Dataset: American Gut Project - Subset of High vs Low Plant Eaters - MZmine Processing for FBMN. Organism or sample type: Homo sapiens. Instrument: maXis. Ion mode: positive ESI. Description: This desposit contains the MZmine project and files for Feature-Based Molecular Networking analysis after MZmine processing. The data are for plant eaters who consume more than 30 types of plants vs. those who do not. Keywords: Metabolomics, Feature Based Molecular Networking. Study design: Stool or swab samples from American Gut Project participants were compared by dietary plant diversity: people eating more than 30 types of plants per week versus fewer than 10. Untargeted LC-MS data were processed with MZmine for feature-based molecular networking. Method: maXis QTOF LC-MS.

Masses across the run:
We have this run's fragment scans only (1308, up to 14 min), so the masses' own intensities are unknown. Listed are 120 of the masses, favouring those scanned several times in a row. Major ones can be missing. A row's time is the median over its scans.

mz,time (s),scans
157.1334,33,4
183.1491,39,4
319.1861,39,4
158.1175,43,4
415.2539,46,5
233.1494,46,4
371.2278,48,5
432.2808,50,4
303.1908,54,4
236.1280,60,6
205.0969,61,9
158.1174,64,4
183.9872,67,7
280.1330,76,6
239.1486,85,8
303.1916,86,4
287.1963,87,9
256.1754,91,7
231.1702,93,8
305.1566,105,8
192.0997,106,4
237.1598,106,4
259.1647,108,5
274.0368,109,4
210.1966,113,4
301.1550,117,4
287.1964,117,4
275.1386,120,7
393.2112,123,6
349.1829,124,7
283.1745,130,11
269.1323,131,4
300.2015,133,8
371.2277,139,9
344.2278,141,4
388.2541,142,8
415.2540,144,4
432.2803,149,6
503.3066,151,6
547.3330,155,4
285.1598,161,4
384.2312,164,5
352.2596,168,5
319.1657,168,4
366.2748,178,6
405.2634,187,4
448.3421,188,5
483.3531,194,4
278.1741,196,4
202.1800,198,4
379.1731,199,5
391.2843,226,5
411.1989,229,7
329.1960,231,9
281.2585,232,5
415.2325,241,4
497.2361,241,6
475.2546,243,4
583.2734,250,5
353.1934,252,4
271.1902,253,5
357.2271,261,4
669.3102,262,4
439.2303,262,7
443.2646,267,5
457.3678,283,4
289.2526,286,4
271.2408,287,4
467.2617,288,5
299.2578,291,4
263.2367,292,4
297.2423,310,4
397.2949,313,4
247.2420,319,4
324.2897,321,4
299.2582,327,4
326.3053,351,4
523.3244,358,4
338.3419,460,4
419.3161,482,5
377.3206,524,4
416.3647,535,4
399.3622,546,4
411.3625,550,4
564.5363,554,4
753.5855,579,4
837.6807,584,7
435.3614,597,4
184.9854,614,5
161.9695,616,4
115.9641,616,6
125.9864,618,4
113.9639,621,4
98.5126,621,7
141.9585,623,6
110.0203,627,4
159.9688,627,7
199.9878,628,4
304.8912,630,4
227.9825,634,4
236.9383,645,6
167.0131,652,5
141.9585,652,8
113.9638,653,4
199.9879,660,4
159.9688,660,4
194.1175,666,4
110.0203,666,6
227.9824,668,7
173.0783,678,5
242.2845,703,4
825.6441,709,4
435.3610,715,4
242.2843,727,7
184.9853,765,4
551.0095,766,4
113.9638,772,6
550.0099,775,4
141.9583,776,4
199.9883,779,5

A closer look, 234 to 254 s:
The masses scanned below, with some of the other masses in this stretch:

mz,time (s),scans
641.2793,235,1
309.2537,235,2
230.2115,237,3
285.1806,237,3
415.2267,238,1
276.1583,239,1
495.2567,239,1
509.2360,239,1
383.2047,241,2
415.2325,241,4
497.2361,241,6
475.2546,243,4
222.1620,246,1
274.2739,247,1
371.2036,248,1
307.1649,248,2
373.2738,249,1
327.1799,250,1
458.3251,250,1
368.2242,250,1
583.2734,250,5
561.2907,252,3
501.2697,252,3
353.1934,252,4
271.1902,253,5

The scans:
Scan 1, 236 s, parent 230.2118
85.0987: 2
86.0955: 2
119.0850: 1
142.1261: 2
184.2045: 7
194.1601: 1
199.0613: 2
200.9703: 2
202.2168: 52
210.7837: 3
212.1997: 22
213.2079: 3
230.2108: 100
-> Ion C13H28NO2+, likely [M+H]+ of C13H27NO2; structure open. This scan alone may not settle the call.
Annotated peaks:
230.2108 precursor
202.2168 C12H28NO+ loss of CO
86.0955 C5H12N+

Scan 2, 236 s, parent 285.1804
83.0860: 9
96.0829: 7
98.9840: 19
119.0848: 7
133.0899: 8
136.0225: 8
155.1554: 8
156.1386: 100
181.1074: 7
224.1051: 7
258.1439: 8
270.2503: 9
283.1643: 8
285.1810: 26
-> Neutral losses: C5H7NO3 to 156.1386. Low-mass fragments fit 156.1386 C9H18NO+, 83.0860 C6H11+. Formula candidates: C14H25N2O4+, score 0.11.

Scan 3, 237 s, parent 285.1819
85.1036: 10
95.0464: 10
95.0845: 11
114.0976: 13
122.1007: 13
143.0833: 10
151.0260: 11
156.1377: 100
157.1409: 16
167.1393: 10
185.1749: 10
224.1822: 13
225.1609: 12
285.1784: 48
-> Neutral losses: C2H4O2 to 225.1609.

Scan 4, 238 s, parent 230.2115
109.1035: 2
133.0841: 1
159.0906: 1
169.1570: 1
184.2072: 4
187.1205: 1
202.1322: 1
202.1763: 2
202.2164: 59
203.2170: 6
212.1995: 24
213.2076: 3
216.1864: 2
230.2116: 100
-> Ion C13H28NO2+, likely [M+H]+ of C13H27NO2; structure open. This scan alone may not settle the call.
Annotated peaks:
230.2116 precursor
202.2164 C12H28NO+ loss of CO

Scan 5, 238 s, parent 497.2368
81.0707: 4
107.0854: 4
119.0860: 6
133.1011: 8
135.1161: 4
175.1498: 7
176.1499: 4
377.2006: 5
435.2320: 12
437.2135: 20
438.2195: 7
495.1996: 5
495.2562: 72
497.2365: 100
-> Low-mass fragments fit 133.1011 C10H13+, 119.0860 C9H11+, 107.0854 C8H11+, 81.0707 C6H9+.

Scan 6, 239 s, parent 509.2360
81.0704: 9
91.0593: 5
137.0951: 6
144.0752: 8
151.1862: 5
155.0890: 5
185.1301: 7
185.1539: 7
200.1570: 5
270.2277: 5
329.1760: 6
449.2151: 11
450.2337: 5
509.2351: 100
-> Best ion formula, uncertain: C24H38NaO10+. The call may need more than this one scan.

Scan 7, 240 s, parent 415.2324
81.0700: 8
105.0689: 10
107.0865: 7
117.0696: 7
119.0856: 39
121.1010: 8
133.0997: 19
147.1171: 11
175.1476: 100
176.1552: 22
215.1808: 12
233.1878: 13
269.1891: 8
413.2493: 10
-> Ion C21H35O8+, likely [M+H]+ of C21H34O8; structure open.
Annotated peaks:
269.1891 C19H25O+
176.1552 C13H20+•
175.1476 C13H19+
147.1171 C11H15+
121.1010 C9H13+
119.0856 C9H11+
117.0696 C9H9+
107.0865 C8H11+
81.0700 C6H9+
Structure candidates for C21H34O8 [M+H]+, most likely first:
CC(=O)OC(C)C=CC1=C(C)CC(OC2OC(CO)C(O)C(O)C2O)CC1(C)C (in silico) 0.11
none of these 0.89

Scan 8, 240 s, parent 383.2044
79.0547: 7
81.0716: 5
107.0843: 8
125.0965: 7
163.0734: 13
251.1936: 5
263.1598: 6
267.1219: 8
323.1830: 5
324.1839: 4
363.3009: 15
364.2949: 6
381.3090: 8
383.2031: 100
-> Best ion formula, uncertain: C16H27N6O5+. The call may need more than this one scan.

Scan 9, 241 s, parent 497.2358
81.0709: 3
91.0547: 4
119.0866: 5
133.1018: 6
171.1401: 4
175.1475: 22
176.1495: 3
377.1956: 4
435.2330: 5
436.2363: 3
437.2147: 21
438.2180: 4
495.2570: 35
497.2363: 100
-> Best ion formula, uncertain: C23H38NaO10+. This ion alone may not settle the call.
Annotated peaks:
497.2363 precursor
437.2147 C21H34NaO8+ loss of C2H4O2
377.1956 C21H29O6+
175.1475 C13H19+
133.1018 C10H13+
91.0547 C7H7+
81.0709 C6H9+

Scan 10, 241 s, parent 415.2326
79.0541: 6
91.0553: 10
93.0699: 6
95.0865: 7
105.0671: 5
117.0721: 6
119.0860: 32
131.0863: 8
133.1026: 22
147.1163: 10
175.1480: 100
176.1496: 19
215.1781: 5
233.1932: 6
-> Best ion formula, uncertain: C21H35O8+. This scan alone may not settle the call.
Annotated peaks:
175.1480 C13H19+
147.1163 C11H15+
131.0863 C10H11+
119.0860 C9H11+
95.0865 C7H11+
93.0699 C7H9+
91.0553 C7H7+
79.0541 C6H7+

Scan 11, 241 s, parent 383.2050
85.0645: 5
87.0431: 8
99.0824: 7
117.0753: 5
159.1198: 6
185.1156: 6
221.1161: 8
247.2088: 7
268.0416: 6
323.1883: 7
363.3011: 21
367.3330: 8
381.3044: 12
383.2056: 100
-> No confident match or formula.

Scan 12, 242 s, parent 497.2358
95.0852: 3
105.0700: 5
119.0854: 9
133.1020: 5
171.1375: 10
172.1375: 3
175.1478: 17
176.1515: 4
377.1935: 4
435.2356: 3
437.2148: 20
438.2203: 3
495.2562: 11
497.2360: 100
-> Best ion formula, uncertain: C23H38NaO10+.
Annotated peaks:
497.2360 precursor
437.2148 C21H34NaO8+ loss of C2H4O2
435.2356 C22H36NaO7+ loss of CH2O3
377.1935 C19H30NaO6+
175.1478 C13H19+
171.1375 C10H19O2+
133.1020 C10H13+
119.0854 C9H11+
105.0700 C8H9+
95.0852 C7H11+

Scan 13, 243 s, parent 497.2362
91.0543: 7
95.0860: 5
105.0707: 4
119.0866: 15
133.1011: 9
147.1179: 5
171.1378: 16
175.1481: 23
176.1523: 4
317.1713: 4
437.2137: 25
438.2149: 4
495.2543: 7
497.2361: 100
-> Best ion formula, uncertain: C23H38NaO10+.
Annotated peaks:
497.2361 precursor
437.2137 C21H34NaO8+ loss of C2H4O2
317.1713 C17H26NaO4+
175.1481 C13H19+
171.1378 C10H19O2+
133.1011 C10H13+
119.0866 C9H11+
105.0707 C8H9+
95.0860 C7H11+
91.0543 C7H7+

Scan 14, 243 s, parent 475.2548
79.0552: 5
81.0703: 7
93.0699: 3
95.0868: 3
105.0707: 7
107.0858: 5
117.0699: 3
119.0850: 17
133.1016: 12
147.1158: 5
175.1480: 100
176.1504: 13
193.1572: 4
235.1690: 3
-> Best ion formula, uncertain: C23H39O10+. This ion alone may not settle the call.
Annotated peaks:
175.1480 C13H19+
133.1016 C10H13+
119.0850 C9H11+
107.0858 C8H11+
105.0707 C8H9+
81.0703 C6H9+
79.0552 C6H7+

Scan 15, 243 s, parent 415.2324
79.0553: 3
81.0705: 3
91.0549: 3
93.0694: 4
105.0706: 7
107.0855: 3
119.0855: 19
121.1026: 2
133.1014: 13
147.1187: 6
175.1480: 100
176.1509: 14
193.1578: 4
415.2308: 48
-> Ion C21H35O8+, likely [M+H]+ of C21H34O8; structure open.
Annotated peaks:
415.2308 precursor
193.1578 C13H21O+
175.1480 C13H19+
133.1014 C10H13+
119.0855 C9H11+
105.0706 C8H9+
Structure candidates for C21H34O8 [M+H]+, most likely first:
CC(=O)OC(C)C=CC1=C(C)CC(OC2OC(CO)C(O)C(O)C2O)CC1(C)C (in silico) 0.11
none of these 0.89

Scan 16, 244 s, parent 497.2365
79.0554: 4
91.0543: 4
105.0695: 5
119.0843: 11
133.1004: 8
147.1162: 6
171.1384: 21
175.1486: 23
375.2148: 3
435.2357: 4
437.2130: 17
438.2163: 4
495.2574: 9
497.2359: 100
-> Best ion formula, uncertain: C23H38NaO10+.
Annotated peaks:
497.2359 precursor
437.2130 C21H34NaO8+ loss of C2H4O2
435.2357 C22H36NaO7+ loss of CH2O3
375.2148 C20H32NaO5+
175.1486 C13H19+
171.1384 C10H19O2+
147.1162 C11H15+
133.1004 C10H13+
105.0695 C8H9+
91.0543 C7H7+

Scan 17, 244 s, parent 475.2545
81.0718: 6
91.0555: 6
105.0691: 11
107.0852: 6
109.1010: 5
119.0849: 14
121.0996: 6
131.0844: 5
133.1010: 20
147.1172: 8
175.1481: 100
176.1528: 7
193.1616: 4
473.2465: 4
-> Best ion formula, uncertain: C23H39O10+. This ion alone may not settle the call.
Annotated peaks:
175.1481 C13H19+
147.1172 C11H15+
133.1010 C10H13+
119.0849 C9H11+
109.1010 C8H13+
107.0852 C8H11+
105.0691 C8H9+

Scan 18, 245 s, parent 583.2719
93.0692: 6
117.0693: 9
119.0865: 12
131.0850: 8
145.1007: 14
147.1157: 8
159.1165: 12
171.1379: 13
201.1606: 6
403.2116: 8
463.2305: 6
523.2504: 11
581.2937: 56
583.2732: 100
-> Neutral losses: C2H4O2 to 523.2504. Low-mass fragments fit 159.1165 C12H15+, 145.1007 C11H13+, 131.0850 C10H11+, 117.0693 C9H9+, 93.0692 C7H9+.

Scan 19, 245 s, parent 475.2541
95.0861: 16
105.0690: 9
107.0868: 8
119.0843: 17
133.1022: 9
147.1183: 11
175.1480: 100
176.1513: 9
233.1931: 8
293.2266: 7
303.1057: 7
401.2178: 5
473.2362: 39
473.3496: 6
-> Best ion formula, uncertain: C23H39O10+.
Annotated peaks:
401.2178 C20H33O8+ loss of C3H6O2
293.2266 C22H29+
175.1480 C13H19+
133.1022 C10H13+
105.0690 C8H9+
95.0861 C7H11+

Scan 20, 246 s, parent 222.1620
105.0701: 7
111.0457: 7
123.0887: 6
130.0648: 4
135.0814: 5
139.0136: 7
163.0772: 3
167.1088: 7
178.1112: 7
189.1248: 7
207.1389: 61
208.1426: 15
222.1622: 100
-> Low-mass fragments fit 105.0701 C8H9+.

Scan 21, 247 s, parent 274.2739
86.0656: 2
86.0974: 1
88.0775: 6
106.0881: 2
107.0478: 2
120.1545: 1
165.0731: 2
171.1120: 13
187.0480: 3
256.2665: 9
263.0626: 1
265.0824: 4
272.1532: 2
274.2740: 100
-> Best ion formula, uncertain: C16H36NO2+.

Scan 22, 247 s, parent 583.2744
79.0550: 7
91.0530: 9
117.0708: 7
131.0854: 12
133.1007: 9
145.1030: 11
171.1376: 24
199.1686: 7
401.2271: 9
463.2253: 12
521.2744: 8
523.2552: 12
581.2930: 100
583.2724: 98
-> Neutral losses: C2H4O2 to 523.2552. Low-mass fragments fit 133.1007 C10H13+, 131.0854 C10H11+, 79.0550 C6H7+.

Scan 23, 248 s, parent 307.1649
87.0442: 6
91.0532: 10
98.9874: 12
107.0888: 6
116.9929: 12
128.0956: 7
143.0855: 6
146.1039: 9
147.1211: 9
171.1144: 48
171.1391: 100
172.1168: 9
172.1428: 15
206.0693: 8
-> Low-mass fragments fit 143.0855 C11H11+, 87.0442 C4H7O2+.

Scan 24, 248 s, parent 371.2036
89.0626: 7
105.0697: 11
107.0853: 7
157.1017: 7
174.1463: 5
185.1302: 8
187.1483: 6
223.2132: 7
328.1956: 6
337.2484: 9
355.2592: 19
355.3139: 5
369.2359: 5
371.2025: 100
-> Low-mass fragments fit 157.1017 C12H13+, 107.0853 C8H11+, 105.0697 C8H9+.

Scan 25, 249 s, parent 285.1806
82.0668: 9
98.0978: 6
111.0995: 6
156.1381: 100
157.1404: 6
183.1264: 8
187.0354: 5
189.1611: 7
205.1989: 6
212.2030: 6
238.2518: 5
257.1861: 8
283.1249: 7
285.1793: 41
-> Best ion formula, uncertain: C14H25N2O4+.
Annotated peaks:
285.1793 precursor
257.1861 C13H25N2O3+ loss of CO
156.1381 C9H18NO+

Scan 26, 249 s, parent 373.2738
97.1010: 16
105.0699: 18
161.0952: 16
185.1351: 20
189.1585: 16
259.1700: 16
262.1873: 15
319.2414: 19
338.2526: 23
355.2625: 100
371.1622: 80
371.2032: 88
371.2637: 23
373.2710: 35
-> Ion formula C24H37O3+; adduct and structure open. Much of the strong signal is not assigned to this ion.

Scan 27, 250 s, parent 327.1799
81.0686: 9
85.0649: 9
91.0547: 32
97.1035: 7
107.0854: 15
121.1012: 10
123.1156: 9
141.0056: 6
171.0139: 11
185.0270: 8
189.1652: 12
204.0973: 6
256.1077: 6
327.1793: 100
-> Best ion formula, uncertain: C17H27O6+.

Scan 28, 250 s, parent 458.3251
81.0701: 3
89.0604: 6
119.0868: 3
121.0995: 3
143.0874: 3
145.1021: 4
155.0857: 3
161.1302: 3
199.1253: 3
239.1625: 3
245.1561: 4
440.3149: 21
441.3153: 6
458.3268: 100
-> Tentatively CCCCCC(O)C=CC1CCC(=O)C1CCCCCCC(=O)N1CCCCC1CO (C26H45NO4, [M+Na]+).
Annotated peaks:
458.3268 precursor
440.3149 C26H43NNaO3+ loss of H2O
239.1625 C12H24NaO3+
155.0857 C12H11+
145.1021 C11H13+
81.0701 C6H9+
Structure candidates for C26H45NO4 [M+Na]+, most likely first:
CCCCCC(O)C=CC1CCC(=O)C1CCCCCCC(=O)N1CCCCC1CO 0.68
none of these 0.32

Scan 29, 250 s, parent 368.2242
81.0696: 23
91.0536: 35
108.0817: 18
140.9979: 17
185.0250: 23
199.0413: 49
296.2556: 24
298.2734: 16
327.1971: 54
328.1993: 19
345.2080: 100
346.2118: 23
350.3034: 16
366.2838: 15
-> Low-mass fragments fit 91.0536 C7H7+, 81.0696 C6H9+. Possible markers: 91.0536 (benzyl or tropylium).

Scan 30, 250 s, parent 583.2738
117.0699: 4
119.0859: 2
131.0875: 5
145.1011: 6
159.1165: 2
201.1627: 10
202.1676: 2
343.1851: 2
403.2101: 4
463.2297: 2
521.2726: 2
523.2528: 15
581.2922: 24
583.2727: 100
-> Neutral losses: C2H4O2 to 523.2528, C6H12O6 to 403.2101. Low-mass fragments fit 159.1165 C12H15+, 145.1011 C11H13+, 119.0859 C9H11+, 117.0699 C9H9+.

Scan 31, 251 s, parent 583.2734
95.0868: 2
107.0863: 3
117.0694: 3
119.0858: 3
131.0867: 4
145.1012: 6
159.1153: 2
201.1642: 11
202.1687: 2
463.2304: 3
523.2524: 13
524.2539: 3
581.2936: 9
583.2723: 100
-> Neutral losses: C2H4O2 to 523.2524. Low-mass fragments fit 145.1012 C11H13+, 119.0858 C9H11+, 117.0694 C9H9+, 107.0863 C8H11+.

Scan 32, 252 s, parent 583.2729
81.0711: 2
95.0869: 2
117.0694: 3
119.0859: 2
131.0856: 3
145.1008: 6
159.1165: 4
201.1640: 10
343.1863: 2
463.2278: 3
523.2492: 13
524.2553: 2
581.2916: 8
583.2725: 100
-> Low-mass fragments fit 159.1165 C12H15+, 145.1008 C11H13+, 131.0856 C10H11+, 119.0859 C9H11+, 117.0694 C9H9+.

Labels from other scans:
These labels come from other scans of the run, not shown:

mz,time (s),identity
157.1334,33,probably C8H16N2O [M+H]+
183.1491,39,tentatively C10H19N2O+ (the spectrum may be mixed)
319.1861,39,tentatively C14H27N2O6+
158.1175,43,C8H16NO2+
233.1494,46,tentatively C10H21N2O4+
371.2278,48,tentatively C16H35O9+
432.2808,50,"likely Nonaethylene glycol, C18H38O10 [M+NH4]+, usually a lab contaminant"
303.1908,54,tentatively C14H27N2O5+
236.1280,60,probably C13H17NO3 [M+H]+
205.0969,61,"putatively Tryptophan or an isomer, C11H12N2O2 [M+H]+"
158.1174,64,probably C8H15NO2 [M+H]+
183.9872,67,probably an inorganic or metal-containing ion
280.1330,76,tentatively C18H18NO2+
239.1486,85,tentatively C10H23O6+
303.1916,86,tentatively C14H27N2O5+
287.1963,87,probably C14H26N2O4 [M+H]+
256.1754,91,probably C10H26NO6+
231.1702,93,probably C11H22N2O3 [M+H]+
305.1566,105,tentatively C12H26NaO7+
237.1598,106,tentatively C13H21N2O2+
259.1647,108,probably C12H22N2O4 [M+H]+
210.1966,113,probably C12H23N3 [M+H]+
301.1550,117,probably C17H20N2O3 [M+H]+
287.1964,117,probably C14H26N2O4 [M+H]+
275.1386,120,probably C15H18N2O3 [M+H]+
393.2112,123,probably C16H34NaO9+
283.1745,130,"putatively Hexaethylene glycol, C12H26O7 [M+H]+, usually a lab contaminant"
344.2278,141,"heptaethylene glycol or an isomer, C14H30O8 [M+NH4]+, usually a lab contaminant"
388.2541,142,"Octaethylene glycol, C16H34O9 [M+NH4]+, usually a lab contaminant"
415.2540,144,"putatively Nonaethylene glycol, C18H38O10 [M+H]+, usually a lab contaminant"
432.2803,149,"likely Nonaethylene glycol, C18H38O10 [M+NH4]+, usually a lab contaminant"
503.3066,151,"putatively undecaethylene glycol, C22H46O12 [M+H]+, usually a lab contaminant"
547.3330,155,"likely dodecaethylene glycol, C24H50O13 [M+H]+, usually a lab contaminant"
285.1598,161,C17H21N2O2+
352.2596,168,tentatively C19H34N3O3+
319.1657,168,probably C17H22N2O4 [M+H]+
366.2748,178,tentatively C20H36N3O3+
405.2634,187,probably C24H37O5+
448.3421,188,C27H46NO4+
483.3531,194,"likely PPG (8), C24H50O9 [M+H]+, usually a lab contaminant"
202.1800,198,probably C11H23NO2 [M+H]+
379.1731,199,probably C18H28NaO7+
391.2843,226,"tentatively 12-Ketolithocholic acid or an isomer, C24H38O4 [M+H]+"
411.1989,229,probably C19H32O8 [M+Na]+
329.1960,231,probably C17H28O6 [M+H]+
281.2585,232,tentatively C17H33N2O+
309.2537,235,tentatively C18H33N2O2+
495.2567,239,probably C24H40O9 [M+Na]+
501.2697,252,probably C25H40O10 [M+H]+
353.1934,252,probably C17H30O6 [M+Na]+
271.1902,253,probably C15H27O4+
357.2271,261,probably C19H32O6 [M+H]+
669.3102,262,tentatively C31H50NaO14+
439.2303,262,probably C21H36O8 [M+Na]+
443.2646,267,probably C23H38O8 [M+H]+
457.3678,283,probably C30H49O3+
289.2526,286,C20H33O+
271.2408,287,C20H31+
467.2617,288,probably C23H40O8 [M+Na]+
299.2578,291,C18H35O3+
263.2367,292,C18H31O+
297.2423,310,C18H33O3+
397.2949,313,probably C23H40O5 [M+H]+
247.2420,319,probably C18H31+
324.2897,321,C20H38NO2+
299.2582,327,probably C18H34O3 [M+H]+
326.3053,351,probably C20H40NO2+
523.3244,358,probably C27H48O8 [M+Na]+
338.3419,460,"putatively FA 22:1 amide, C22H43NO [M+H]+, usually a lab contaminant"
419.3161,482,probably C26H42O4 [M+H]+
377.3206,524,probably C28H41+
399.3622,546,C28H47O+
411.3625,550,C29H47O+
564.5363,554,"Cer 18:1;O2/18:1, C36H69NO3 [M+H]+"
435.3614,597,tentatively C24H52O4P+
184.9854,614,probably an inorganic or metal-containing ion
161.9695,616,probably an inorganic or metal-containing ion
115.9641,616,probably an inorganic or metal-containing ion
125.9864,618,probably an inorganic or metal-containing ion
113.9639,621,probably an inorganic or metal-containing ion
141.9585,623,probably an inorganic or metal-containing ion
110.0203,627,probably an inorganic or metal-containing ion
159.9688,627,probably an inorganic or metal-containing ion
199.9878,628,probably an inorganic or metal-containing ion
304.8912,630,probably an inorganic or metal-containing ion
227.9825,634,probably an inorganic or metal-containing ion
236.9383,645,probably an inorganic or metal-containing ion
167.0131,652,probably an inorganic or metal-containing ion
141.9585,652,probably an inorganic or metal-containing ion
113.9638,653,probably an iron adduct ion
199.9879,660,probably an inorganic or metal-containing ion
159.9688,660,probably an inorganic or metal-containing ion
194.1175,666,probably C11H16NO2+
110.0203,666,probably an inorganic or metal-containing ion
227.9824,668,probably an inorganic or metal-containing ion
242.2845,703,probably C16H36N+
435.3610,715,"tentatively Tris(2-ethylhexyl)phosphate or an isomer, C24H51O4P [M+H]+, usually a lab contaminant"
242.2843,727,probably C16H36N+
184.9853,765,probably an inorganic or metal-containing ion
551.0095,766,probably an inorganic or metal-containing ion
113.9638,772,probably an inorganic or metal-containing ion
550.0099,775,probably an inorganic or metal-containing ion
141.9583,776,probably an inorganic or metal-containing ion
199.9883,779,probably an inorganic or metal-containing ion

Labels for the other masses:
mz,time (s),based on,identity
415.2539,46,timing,"probably [M+H]+ of the molecule that gives 432.2808 (likely Nonaethylene glycol), usually a lab contaminant"
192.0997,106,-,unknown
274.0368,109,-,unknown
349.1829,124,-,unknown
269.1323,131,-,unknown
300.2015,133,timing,"probably [M+NH4]+ of the molecule that gives 283.1745 (putatively Hexaethylene glycol), usually a lab contaminant"
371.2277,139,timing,"probably [M+H]+ of the molecule that gives 388.2541 (Octaethylene glycol), usually a lab contaminant"
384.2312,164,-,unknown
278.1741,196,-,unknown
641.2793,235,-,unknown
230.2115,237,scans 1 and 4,probably C13H27NO2 [M+H]+
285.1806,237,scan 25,tentatively C14H25N2O4+
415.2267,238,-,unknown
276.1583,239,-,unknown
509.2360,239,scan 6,tentatively C24H38NaO10+
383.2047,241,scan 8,tentatively C16H27N6O5+
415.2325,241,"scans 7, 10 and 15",probably C21H34O8 [M+H]+
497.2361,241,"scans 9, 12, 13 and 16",tentatively C23H38NaO10+
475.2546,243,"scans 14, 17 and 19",tentatively C23H39O10+
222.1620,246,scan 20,unknown
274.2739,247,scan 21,tentatively C16H36NO2+
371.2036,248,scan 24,unknown
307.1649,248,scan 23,unknown
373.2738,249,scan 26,probably C24H37O3+ (the spectrum may be mixed)
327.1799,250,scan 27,tentatively C17H27O6+
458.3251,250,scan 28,"tentatively CCCCCC(O)C=CC1CCC(=O)C1CCCCCCC(=O)N1CCCCC1CO, C26H45NO4 [M+Na]+"
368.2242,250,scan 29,unknown
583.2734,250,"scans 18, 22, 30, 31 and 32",unknown
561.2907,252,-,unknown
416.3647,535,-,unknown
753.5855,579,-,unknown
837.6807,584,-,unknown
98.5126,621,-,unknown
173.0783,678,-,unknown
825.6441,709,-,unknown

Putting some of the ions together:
- At 50 s, 2 masses probably come from one molecule, likely Nonaethylene glycol (C18H38O10), usually a lab contaminant: 432.2808 [M+NH4]+ and 415.2539 [M+H]+.
- At 130 s, 2 masses probably come from one molecule, putatively Hexaethylene glycol (C12H26O7), usually a lab contaminant: 283.1745 [M+H]+ and 300.2015 [M+NH4]+.
- At 142 s, 2 masses probably come from one molecule, Octaethylene glycol (C16H34O9), usually a lab contaminant: 388.2541 [M+NH4]+ and 371.2277 [M+H]+.